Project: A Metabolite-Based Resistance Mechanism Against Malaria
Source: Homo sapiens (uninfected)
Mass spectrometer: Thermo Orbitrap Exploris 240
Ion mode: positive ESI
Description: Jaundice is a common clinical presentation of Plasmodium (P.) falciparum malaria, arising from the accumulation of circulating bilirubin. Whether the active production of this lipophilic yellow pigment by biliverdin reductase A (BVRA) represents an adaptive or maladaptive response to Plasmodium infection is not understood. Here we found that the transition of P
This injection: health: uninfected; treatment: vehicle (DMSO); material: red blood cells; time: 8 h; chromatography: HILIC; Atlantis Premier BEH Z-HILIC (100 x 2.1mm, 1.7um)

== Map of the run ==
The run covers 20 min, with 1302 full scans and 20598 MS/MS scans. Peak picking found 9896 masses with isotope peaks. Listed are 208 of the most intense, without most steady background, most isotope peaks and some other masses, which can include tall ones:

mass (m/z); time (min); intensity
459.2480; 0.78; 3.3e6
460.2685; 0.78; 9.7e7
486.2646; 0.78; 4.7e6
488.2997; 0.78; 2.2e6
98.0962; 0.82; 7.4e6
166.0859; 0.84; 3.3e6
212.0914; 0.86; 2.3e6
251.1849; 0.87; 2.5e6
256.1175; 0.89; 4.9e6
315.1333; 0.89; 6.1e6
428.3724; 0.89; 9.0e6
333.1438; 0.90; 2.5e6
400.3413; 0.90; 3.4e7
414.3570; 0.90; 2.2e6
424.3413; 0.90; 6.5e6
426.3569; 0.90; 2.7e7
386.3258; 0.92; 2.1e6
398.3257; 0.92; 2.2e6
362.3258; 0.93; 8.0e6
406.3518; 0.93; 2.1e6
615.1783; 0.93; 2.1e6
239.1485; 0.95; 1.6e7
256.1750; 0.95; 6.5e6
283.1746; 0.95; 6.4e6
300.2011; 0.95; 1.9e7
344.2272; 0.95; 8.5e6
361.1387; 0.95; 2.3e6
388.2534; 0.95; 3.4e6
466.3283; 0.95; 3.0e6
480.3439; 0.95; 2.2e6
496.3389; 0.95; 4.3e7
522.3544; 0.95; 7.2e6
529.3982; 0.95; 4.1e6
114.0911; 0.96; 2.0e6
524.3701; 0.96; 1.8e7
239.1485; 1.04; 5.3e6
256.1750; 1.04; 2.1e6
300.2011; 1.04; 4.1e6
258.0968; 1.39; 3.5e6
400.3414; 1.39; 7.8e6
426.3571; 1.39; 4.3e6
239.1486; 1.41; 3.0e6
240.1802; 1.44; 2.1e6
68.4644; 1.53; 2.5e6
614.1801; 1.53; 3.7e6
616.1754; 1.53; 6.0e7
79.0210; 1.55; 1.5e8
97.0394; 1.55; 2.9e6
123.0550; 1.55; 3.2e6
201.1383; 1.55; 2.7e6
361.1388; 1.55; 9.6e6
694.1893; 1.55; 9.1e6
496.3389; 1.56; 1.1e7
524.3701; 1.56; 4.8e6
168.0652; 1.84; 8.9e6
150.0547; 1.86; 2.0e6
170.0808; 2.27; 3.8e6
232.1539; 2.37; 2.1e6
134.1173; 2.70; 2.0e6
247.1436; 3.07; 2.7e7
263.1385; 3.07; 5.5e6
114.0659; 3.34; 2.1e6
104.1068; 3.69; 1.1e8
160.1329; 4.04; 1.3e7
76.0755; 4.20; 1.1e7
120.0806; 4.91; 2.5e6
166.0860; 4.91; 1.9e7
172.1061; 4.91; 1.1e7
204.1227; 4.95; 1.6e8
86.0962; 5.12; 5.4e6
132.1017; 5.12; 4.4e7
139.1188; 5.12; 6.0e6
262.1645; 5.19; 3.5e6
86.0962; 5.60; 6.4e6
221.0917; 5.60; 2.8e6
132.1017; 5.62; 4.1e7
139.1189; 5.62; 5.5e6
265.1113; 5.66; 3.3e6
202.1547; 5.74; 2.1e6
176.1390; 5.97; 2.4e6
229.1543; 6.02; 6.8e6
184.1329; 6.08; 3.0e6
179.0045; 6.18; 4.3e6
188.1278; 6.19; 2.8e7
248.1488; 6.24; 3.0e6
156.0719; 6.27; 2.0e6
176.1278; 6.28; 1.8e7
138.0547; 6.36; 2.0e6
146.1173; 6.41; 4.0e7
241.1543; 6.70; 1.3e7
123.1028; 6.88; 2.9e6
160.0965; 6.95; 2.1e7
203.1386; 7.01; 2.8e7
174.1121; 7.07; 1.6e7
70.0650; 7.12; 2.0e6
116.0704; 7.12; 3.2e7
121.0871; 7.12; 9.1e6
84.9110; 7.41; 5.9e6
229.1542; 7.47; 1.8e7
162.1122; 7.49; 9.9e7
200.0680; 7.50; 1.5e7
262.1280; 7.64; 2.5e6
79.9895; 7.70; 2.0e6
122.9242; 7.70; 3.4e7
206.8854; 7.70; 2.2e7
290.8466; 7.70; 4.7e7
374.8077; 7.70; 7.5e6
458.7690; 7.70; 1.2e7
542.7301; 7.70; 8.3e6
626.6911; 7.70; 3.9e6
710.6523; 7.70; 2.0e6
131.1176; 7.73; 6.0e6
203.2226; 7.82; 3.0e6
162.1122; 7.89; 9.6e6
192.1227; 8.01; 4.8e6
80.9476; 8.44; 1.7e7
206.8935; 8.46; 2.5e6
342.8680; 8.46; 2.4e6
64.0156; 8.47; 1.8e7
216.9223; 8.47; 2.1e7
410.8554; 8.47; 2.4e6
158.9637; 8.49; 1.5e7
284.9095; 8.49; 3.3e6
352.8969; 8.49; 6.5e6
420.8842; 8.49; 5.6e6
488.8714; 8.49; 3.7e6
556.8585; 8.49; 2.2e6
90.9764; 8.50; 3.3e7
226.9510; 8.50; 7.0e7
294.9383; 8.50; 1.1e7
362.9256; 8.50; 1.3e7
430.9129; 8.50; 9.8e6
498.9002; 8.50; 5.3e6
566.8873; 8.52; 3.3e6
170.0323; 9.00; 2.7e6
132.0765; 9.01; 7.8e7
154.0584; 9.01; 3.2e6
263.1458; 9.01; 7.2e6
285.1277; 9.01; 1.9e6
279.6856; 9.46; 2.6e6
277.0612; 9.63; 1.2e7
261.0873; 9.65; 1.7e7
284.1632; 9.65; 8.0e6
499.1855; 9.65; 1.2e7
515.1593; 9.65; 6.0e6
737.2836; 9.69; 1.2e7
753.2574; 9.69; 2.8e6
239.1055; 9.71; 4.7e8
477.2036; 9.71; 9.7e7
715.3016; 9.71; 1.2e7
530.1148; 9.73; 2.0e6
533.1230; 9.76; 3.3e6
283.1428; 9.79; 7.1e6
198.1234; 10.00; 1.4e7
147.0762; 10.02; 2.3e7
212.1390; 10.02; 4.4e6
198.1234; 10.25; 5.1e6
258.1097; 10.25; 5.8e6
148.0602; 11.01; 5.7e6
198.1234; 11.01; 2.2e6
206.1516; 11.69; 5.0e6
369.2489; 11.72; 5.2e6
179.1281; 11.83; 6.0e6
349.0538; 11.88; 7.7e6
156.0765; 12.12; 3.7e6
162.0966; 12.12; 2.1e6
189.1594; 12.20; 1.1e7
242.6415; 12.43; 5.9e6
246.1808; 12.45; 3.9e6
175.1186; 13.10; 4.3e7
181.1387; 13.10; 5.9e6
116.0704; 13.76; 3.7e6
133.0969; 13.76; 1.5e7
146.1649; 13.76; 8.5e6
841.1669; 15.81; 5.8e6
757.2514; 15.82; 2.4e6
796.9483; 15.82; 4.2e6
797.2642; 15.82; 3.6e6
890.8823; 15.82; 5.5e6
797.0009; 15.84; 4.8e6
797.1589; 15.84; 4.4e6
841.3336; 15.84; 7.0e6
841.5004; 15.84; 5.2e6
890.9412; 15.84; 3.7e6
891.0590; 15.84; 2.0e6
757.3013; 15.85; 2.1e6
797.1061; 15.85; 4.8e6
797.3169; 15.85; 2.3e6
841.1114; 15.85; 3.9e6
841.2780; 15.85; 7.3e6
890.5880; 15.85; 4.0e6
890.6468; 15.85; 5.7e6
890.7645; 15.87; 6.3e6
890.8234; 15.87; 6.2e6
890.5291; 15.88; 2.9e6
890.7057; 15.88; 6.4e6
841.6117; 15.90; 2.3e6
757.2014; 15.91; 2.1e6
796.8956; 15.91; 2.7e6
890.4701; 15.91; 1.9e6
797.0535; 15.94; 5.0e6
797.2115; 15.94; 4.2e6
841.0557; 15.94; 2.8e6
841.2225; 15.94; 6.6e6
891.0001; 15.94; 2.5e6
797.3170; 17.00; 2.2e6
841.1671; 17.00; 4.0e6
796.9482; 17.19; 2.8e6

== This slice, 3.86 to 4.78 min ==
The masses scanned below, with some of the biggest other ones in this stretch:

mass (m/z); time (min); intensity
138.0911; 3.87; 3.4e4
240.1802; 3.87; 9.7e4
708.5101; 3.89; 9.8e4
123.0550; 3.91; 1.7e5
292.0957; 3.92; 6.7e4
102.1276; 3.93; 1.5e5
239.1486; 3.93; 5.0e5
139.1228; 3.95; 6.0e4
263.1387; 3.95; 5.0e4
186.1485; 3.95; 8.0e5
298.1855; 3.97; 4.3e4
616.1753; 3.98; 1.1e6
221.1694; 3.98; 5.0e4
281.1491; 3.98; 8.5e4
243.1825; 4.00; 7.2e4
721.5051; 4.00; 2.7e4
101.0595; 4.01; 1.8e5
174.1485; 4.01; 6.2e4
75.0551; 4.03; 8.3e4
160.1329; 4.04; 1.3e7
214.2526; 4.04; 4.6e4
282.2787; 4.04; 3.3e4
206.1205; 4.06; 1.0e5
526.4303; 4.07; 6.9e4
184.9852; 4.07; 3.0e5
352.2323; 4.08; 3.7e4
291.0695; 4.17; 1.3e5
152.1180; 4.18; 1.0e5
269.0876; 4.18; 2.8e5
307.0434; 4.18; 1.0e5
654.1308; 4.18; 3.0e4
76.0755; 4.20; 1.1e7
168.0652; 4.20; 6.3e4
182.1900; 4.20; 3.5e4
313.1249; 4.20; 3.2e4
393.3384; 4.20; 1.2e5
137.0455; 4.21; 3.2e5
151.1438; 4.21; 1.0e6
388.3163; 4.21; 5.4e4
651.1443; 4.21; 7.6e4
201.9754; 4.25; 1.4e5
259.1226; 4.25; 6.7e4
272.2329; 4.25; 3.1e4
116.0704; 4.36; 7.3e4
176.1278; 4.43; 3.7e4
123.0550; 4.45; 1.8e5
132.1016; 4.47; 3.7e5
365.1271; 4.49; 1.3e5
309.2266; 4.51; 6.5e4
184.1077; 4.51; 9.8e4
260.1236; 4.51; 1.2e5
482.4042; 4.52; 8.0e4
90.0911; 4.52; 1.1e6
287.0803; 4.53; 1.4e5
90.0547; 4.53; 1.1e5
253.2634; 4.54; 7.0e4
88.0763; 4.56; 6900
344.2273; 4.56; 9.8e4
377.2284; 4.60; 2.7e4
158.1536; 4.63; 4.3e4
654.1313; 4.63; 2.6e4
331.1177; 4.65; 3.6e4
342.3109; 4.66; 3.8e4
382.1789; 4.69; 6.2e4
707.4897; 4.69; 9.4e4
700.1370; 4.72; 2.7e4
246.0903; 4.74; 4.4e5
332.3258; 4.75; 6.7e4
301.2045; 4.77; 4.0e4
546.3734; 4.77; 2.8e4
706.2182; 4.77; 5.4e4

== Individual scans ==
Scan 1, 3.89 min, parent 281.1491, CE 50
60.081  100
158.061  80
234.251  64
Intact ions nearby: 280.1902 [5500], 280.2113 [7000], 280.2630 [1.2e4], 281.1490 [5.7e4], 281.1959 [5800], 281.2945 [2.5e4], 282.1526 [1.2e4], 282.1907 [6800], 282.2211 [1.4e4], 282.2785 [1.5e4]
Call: Tentative composition C14H21N2O4+. This ion alone may not settle the call.

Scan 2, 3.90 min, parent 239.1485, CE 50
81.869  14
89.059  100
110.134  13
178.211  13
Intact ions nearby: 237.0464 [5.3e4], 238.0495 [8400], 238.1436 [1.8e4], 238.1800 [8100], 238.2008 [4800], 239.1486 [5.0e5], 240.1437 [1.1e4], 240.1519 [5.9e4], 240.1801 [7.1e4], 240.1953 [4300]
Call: [M+H]+ of C10H22O6; best candidate, uncertain: pentaethylene glycol, OCCOCCOCCOCCOCCO. Confidence 0.52.
Fragment ions:
- m/z 89.059 C4H9O2+
Ranked candidates for C10H22O6 [M+H]+:
- pentaethylene glycol, OCCOCCOCCOCCOCCO, p=0.52
- other, p=0.48

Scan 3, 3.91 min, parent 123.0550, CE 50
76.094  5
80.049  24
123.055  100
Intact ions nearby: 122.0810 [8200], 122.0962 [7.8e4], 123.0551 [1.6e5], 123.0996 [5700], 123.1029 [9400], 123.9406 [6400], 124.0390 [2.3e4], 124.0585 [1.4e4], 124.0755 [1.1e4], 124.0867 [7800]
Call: Ion C6H7N2O+, likely [M+H]+ of C6H6N2O; structure open. This scan alone may not settle the call. Confidence 0.81.
Fragment ions:
- m/z 80.049 C5H6N+
- m/z 123.055 precursor
Ranked candidates for C6H6N2O [M+H]+:
- Nicotinamide, NC(=O)c1cccnc1, p=0.39
- Isonicotinamide, NC(=O)c1ccncc1, p=0.07
- 4H-pyrrolo[1,2-e][1,2,5]oxadiazine, C1=NOc2cccn2C1, p=0.04
- other, p=0.50

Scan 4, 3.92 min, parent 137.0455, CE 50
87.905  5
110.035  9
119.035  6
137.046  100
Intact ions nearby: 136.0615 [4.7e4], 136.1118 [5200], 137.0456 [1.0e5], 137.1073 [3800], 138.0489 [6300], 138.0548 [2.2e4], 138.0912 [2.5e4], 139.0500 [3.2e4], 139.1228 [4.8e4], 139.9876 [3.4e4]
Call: [M+H]+ of C5H4N4O; probably Allopurinol, Oc1ncnc2n[nH]cc12 or a near isomer. Confidence 0.81.
Fragment ions:
- m/z 110.035 C4H4N3O+
- m/z 119.035 C5H3N4+
- m/z 137.046 precursor
Ranked candidates for C5H4N4O [M+H]+:
- Allopurinol, Oc1ncnc2n[nH]cc12, p=0.49
- Hypoxanthine, Oc1ncnc2nc[nH]c12, p=0.04
- other, p=0.47

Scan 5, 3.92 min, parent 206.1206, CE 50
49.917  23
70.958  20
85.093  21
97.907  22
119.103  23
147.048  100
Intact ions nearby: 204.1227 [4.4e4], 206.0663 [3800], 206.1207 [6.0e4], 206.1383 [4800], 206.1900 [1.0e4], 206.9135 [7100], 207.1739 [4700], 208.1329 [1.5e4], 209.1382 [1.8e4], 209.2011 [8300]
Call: Tentative composition C9H20NO2S+. This scan alone may not settle the call. Much of the strong signal is not assigned to this ion.

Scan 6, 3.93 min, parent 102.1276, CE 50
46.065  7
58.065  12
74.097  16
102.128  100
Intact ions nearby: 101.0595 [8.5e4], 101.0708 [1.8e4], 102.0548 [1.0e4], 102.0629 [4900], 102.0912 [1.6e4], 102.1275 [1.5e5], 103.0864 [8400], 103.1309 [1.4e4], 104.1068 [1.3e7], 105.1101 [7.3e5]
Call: Tentatively Triethylamine, CCN(CC)CC or a related isomer (C6H15N, [M+H]+). Confidence 0.51. Class: Organonitrogen compounds.
Fragment ions:
- m/z 46.065 C2H8N+
- m/z 58.065 C3H8N+
- m/z 74.097 C4H12N+
- m/z 102.128 precursor
Ranked candidates for C6H15N [M+H]+:
- Triethylamine, CCN(CC)CC, p=0.48
- other, p=0.52

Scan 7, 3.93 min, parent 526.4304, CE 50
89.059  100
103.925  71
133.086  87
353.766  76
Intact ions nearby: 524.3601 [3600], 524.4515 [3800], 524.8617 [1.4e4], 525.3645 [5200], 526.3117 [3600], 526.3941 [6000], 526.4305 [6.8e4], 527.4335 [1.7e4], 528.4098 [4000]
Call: Tentative composition C27H60NO8+. Confidence 0.56.

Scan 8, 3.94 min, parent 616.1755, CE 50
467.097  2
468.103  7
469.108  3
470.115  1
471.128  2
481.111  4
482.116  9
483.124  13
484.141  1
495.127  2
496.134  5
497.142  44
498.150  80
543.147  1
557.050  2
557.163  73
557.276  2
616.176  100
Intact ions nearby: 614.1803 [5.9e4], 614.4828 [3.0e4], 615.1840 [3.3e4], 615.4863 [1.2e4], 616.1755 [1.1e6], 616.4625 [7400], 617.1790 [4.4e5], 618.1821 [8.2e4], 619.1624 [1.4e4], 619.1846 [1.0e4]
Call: Candidate ion formulas, none certain: C28H30N3O13+ 0.09.

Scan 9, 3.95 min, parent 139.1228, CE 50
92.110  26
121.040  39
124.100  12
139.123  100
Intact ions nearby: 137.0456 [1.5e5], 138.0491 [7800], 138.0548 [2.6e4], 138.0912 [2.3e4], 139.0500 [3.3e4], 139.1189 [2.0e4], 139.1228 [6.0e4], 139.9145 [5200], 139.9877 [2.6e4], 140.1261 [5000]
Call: Tentative composition C8H15N2+.

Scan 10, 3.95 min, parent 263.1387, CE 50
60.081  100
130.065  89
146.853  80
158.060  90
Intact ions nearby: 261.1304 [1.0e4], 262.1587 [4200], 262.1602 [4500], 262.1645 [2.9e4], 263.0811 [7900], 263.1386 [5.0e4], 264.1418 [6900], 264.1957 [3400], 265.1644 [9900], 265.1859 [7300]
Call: Tentative composition C14H19N2O3+. Confidence 0.52.
Fragment ions:
- m/z 60.081 C3H10N+
- m/z 130.065 C9H8N+
- m/z 158.060 C10H8NO+

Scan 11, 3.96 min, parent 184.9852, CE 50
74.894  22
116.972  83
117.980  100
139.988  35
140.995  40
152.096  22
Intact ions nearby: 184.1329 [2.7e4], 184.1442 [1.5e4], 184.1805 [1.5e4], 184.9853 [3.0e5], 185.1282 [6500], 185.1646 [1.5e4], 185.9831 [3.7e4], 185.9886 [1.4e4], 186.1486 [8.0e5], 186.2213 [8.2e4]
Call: Reads as inorganic or metal-containing ion. Confidence 0.80.

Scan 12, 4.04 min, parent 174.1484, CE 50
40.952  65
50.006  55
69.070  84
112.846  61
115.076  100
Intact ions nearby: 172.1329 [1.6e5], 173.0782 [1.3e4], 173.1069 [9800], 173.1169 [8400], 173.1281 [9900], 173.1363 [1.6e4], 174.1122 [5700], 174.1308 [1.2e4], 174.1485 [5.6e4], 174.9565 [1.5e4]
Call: The ion is C9H20NO2+. Confidence 1.00.
Fragment ions:
- m/z 69.070 C5H9+
- m/z 115.076 C6H11O2+

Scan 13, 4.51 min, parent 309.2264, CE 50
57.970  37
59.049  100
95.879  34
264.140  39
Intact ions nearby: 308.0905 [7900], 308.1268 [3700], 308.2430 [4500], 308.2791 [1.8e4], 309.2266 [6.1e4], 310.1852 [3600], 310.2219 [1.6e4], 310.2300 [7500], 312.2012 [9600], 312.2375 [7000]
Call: Tentatively PPG (5), CC(O)COC(C)COC(C)COC(C)COC(C)CO or a related isomer (C15H32O6, [M+H]+). Much of the strong signal is not assigned to this ion.

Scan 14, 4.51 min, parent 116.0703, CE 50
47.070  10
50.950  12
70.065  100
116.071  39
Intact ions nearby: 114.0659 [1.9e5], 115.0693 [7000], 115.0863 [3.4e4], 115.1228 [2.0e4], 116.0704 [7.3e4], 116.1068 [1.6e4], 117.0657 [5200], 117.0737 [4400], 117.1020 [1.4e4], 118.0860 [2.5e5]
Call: Ion C5H10NO2+, likely [M+H]+ of C5H9NO2; structure open. Confidence 0.83. Class: Carboxylic acids and derivatives.
Fragment ions:
- m/z 70.065 C4H8N+
- m/z 116.071 precursor
Ranked candidates for C5H9NO2 [M+H]+:
- Proline, O=C(O)C1CCCN1, p=0.34
- other, p=0.66

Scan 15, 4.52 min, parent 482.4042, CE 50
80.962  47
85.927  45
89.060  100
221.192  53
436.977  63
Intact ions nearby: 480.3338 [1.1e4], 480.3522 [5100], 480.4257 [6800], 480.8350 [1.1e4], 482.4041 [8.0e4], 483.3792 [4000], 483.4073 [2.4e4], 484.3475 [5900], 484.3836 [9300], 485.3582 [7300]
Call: Tentative composition C25H56NO7+. This scan alone may not settle the call. Much of the strong signal is not assigned to this ion.

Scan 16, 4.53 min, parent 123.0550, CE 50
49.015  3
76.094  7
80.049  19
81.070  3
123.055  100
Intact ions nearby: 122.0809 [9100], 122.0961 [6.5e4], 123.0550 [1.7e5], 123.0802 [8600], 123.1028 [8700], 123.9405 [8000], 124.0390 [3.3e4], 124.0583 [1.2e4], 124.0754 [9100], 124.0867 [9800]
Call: Ion C6H7N2O+, likely [M+H]+ of C6H6N2O; structure open. Confidence 0.86.
Fragment ions:
- m/z 80.049 C5H6N+
- m/z 123.055 precursor
Ranked candidates for C6H6N2O [M+H]+:
- Isonicotinamide, NC(=O)c1ccncc1, p=0.37
- Nicotinamide, NC(=O)c1cccnc1, p=0.17
- other, p=0.46

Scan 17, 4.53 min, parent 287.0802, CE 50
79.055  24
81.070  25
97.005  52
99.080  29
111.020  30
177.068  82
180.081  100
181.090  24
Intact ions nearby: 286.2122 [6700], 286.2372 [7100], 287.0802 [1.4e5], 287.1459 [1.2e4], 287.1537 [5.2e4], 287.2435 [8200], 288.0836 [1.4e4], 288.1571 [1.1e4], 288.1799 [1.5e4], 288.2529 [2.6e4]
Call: Ion C9H21O6P2+, likely [M+H]+ of C9H20O6P2; structure open. Confidence 0.70.
Fragment ions:
- m/z 79.055 C6H7+
- m/z 81.070 C6H9+
- m/z 97.005 CH6O3P+
- m/z 99.080 C6H11O+
- m/z 111.020 C2H8O3P+
- m/z 177.068 C7H14O3P+
Ranked candidates for C9H20O6P2 [M+H]+:
- CCC1(COP(C)(=O)OC)COP(C)(=O)OC1, p=0.38
- other, p=0.62

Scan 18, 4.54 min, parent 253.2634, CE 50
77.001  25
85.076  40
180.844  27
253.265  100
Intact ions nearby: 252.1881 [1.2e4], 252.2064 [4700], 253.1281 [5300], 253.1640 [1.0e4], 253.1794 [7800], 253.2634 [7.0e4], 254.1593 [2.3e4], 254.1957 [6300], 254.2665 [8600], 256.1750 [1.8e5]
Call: Tentative composition C16H33N2+.

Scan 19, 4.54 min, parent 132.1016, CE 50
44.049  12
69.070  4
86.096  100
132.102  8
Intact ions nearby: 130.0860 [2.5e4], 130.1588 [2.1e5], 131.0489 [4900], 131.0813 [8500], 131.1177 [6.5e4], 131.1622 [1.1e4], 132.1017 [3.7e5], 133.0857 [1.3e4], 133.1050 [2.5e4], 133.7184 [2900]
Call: [M+H]+ of C6H13NO2; probably Leucine, CC(C)CC(N)C(=O)O or a near isomer. Confidence 0.82. Class: Carboxylic acids and derivatives.
Fragment ions:
- m/z 44.049 C2H6N+
- m/z 86.096 C5H12N+
- m/z 132.102 precursor

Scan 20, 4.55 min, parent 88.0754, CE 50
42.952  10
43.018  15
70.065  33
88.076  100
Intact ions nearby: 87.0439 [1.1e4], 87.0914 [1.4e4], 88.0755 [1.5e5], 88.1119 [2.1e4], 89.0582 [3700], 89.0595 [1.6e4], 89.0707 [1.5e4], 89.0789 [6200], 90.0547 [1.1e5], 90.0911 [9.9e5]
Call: Ion C4H10NO+, likely [M+H]+ of C4H9NO; structure open. Confidence 0.85.
Fragment ions:
- m/z 43.018 C2H3O+
- m/z 70.065 C4H8N+
- m/z 88.076 precursor
Ranked candidates for C4H9NO [M+H]+:
- 2-(1-Aziridinyl)ethanol, OCCN1CC1, p=0.16
- 3-aminobut-3-en-2-ol, C=C(N)C(C)O, p=0.04
- other, p=0.80

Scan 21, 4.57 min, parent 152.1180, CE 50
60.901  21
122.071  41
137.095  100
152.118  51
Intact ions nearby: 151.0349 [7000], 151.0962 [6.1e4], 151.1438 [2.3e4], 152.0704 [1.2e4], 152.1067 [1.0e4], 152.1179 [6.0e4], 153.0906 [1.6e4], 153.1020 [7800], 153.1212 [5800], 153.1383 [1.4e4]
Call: Ion C8H14N3+, likely [M+H]+ of C8H13N3; structure open. Confidence 0.79.
Fragment ions:
- m/z 122.071 C6H8N3+
- m/z 137.095 C7H11N3+•
- m/z 152.118 precursor
Ranked candidates for C8H13N3 [M+H]+:
- 5-ethyl-N,3-dimethylpyrazin-2-amine, CCc1cnc(NC)c(C)n1, p=0.11
- 4-tert-butylpyrimidin-2-amine, CC(C)(C)c1ccnc(N)n1, p=0.06
- other, p=0.83

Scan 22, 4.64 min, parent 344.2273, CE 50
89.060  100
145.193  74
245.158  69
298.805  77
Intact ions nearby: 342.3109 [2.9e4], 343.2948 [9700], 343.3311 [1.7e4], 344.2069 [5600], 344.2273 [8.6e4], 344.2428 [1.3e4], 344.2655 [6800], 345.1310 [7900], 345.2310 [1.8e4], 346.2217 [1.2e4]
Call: [M+NH4]+ of C14H30O8; best candidate, uncertain: heptaethylene glycol, OCCOCCOCCOCCOCCOCCOCCO.

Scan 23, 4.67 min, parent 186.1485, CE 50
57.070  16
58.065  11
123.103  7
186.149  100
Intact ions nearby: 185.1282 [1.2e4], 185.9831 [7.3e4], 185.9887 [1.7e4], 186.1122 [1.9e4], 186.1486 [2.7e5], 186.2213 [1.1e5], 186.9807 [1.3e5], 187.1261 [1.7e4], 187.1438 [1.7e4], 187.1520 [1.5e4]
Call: Ion C10H20NO2+, likely [M+H]+ of C10H19NO2; structure open. Confidence 0.72.
Fragment ions:
- m/z 57.070 C4H9+
- m/z 58.065 C3H8N+
- m/z 186.149 precursor

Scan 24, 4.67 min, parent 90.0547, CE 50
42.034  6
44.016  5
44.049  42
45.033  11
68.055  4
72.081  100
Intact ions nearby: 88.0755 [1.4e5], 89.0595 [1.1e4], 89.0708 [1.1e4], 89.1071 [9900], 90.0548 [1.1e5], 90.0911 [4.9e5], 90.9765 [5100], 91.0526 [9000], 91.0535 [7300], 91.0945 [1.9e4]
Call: [M+H]+ of C3H7NO2; best candidate, uncertain: beta-Alanine, NCCC(=O)O. The spectrum may be mixed.

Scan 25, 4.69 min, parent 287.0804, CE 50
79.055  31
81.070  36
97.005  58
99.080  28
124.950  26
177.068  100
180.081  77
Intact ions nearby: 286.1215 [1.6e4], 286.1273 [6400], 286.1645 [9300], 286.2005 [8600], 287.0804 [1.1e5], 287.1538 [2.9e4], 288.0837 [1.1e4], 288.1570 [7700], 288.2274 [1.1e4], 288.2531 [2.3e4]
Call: Tentative composition C9H21O6P2+. Confidence 0.70.
Fragment ions:
- m/z 79.055 C6H7+
- m/z 81.070 C6H9+
- m/z 97.005 CH6O3P+
- m/z 99.080 C6H11O+
- m/z 177.068 C7H14O3P+
Ranked candidates for C9H20O6P2 [M+H]+:
- CCC1(COP(C)(=O)OC)COP(C)(=O)OC1, p=0.37
- other, p=0.63

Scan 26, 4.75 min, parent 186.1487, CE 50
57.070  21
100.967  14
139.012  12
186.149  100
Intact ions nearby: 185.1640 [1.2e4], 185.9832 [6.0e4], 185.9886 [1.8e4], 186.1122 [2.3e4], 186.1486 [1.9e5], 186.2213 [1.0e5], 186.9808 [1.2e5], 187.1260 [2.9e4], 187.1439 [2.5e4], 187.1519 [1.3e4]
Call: Tentative composition C10H20NO2+. The spectrum may be mixed.

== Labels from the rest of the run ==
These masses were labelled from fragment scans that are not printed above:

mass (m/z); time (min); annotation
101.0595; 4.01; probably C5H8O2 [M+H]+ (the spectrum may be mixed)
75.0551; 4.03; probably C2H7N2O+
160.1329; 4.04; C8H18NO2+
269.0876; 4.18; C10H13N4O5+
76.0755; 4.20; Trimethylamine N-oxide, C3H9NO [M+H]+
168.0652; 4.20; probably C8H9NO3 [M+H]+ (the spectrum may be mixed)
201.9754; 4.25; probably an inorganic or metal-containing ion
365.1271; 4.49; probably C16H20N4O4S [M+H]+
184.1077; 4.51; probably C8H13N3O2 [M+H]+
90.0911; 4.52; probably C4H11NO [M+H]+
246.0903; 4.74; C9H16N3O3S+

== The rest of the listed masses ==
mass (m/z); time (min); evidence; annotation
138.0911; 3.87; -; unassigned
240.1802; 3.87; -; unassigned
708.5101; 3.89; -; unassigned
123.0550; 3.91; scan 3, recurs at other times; probably C6H6N2O [M+H]+ (perhaps background, or a peak's tail)
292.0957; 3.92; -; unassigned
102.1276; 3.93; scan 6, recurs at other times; tentatively Triethylamine or an isomer, C6H15N [M+H]+, usually a lab contaminant (perhaps background, or a peak's tail)
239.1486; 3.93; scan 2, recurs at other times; tentatively pentaethylene glycol, C10H22O6 [M+H]+, usually a lab contaminant (perhaps background, or a peak's tail)
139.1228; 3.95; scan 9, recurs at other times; tentatively C8H15N2+ (perhaps background, or a peak's tail)
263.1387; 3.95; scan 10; tentatively C14H19N2O3+
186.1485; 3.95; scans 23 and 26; probably C10H19NO2 [M+H]+
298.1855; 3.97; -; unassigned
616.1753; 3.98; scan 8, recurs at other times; unassigned (perhaps background, or a peak's tail)
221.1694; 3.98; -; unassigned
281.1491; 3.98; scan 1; tentatively C14H21N2O4+
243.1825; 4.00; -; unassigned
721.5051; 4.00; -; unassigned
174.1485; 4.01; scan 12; C9H20NO2+
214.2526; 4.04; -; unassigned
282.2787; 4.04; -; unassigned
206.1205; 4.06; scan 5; tentatively C9H20NO2S+ (the spectrum may be mixed)
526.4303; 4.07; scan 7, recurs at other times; tentatively C27H60NO8+ (perhaps background, or a peak's tail)
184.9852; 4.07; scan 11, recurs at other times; probably an inorganic or metal-containing ion (perhaps background, or a peak's tail)
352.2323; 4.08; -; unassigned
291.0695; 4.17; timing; probably [M+Na]+ of the molecule that gives 269.0876 (C10H12N4O5)
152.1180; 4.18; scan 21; probably C8H13N3 [M+H]+
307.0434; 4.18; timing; probably [M+K]+ of the molecule that gives 269.0876 (C10H12N4O5)
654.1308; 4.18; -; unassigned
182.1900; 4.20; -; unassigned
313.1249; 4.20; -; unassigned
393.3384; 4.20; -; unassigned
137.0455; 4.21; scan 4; likely Allopurinol or an isomer, C5H4N4O [M+H]+
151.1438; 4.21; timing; probably [2M+H]+ of the molecule that gives 76.0755 (Trimethylamine N-oxide)
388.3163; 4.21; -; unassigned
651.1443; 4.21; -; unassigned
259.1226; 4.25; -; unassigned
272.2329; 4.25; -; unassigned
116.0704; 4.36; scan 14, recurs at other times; probably C5H9NO2 [M+H]+ (perhaps background, or a peak's tail)
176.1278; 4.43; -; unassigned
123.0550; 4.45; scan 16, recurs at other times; probably C6H6N2O [M+H]+ (perhaps background, or a peak's tail)
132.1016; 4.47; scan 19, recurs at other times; likely Leucine or an isomer, C6H13NO2 [M+H]+ (perhaps background, or a peak's tail)
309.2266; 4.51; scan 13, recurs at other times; tentatively PPG (5) or an isomer, C15H32O6 [M+H]+ (the spectrum may be mixed), usually a lab contaminant (perhaps background, or a peak's tail)
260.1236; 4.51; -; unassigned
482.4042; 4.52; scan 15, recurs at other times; tentatively C25H56NO7+ (the spectrum may be mixed) (perhaps background, or a peak's tail)
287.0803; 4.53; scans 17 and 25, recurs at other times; probably C9H20O6P2 [M+H]+ (perhaps background, or a peak's tail)
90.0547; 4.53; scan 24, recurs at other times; tentatively beta-Alanine, C3H7NO2 [M+H]+ (the spectrum may be mixed) (perhaps background, or a peak's tail)
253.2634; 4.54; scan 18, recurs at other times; tentatively C16H33N2+ (perhaps background, or a peak's tail)
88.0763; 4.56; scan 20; probably C4H9NO [M+H]+
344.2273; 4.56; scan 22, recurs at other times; tentatively heptaethylene glycol, C14H30O8 [M+NH4]+, usually a lab contaminant (perhaps background, or a peak's tail)
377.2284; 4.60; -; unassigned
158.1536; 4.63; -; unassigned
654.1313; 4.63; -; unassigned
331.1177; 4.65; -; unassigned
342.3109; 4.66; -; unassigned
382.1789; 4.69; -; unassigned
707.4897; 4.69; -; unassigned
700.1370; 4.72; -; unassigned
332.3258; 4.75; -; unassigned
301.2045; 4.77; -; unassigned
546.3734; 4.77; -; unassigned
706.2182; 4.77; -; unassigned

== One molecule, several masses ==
- At 4.18 min, 3 masses probably come from one molecule, C10H12N4O5: 269.0876 [M+H]+, 291.0695 [M+Na]+ and 307.0434 [M+K]+.
- At 4.20 min, 2 masses probably come from one molecule, Trimethylamine N-oxide (C3H9NO): 76.0755 [M+H]+ and 151.1438 [2M+H]+.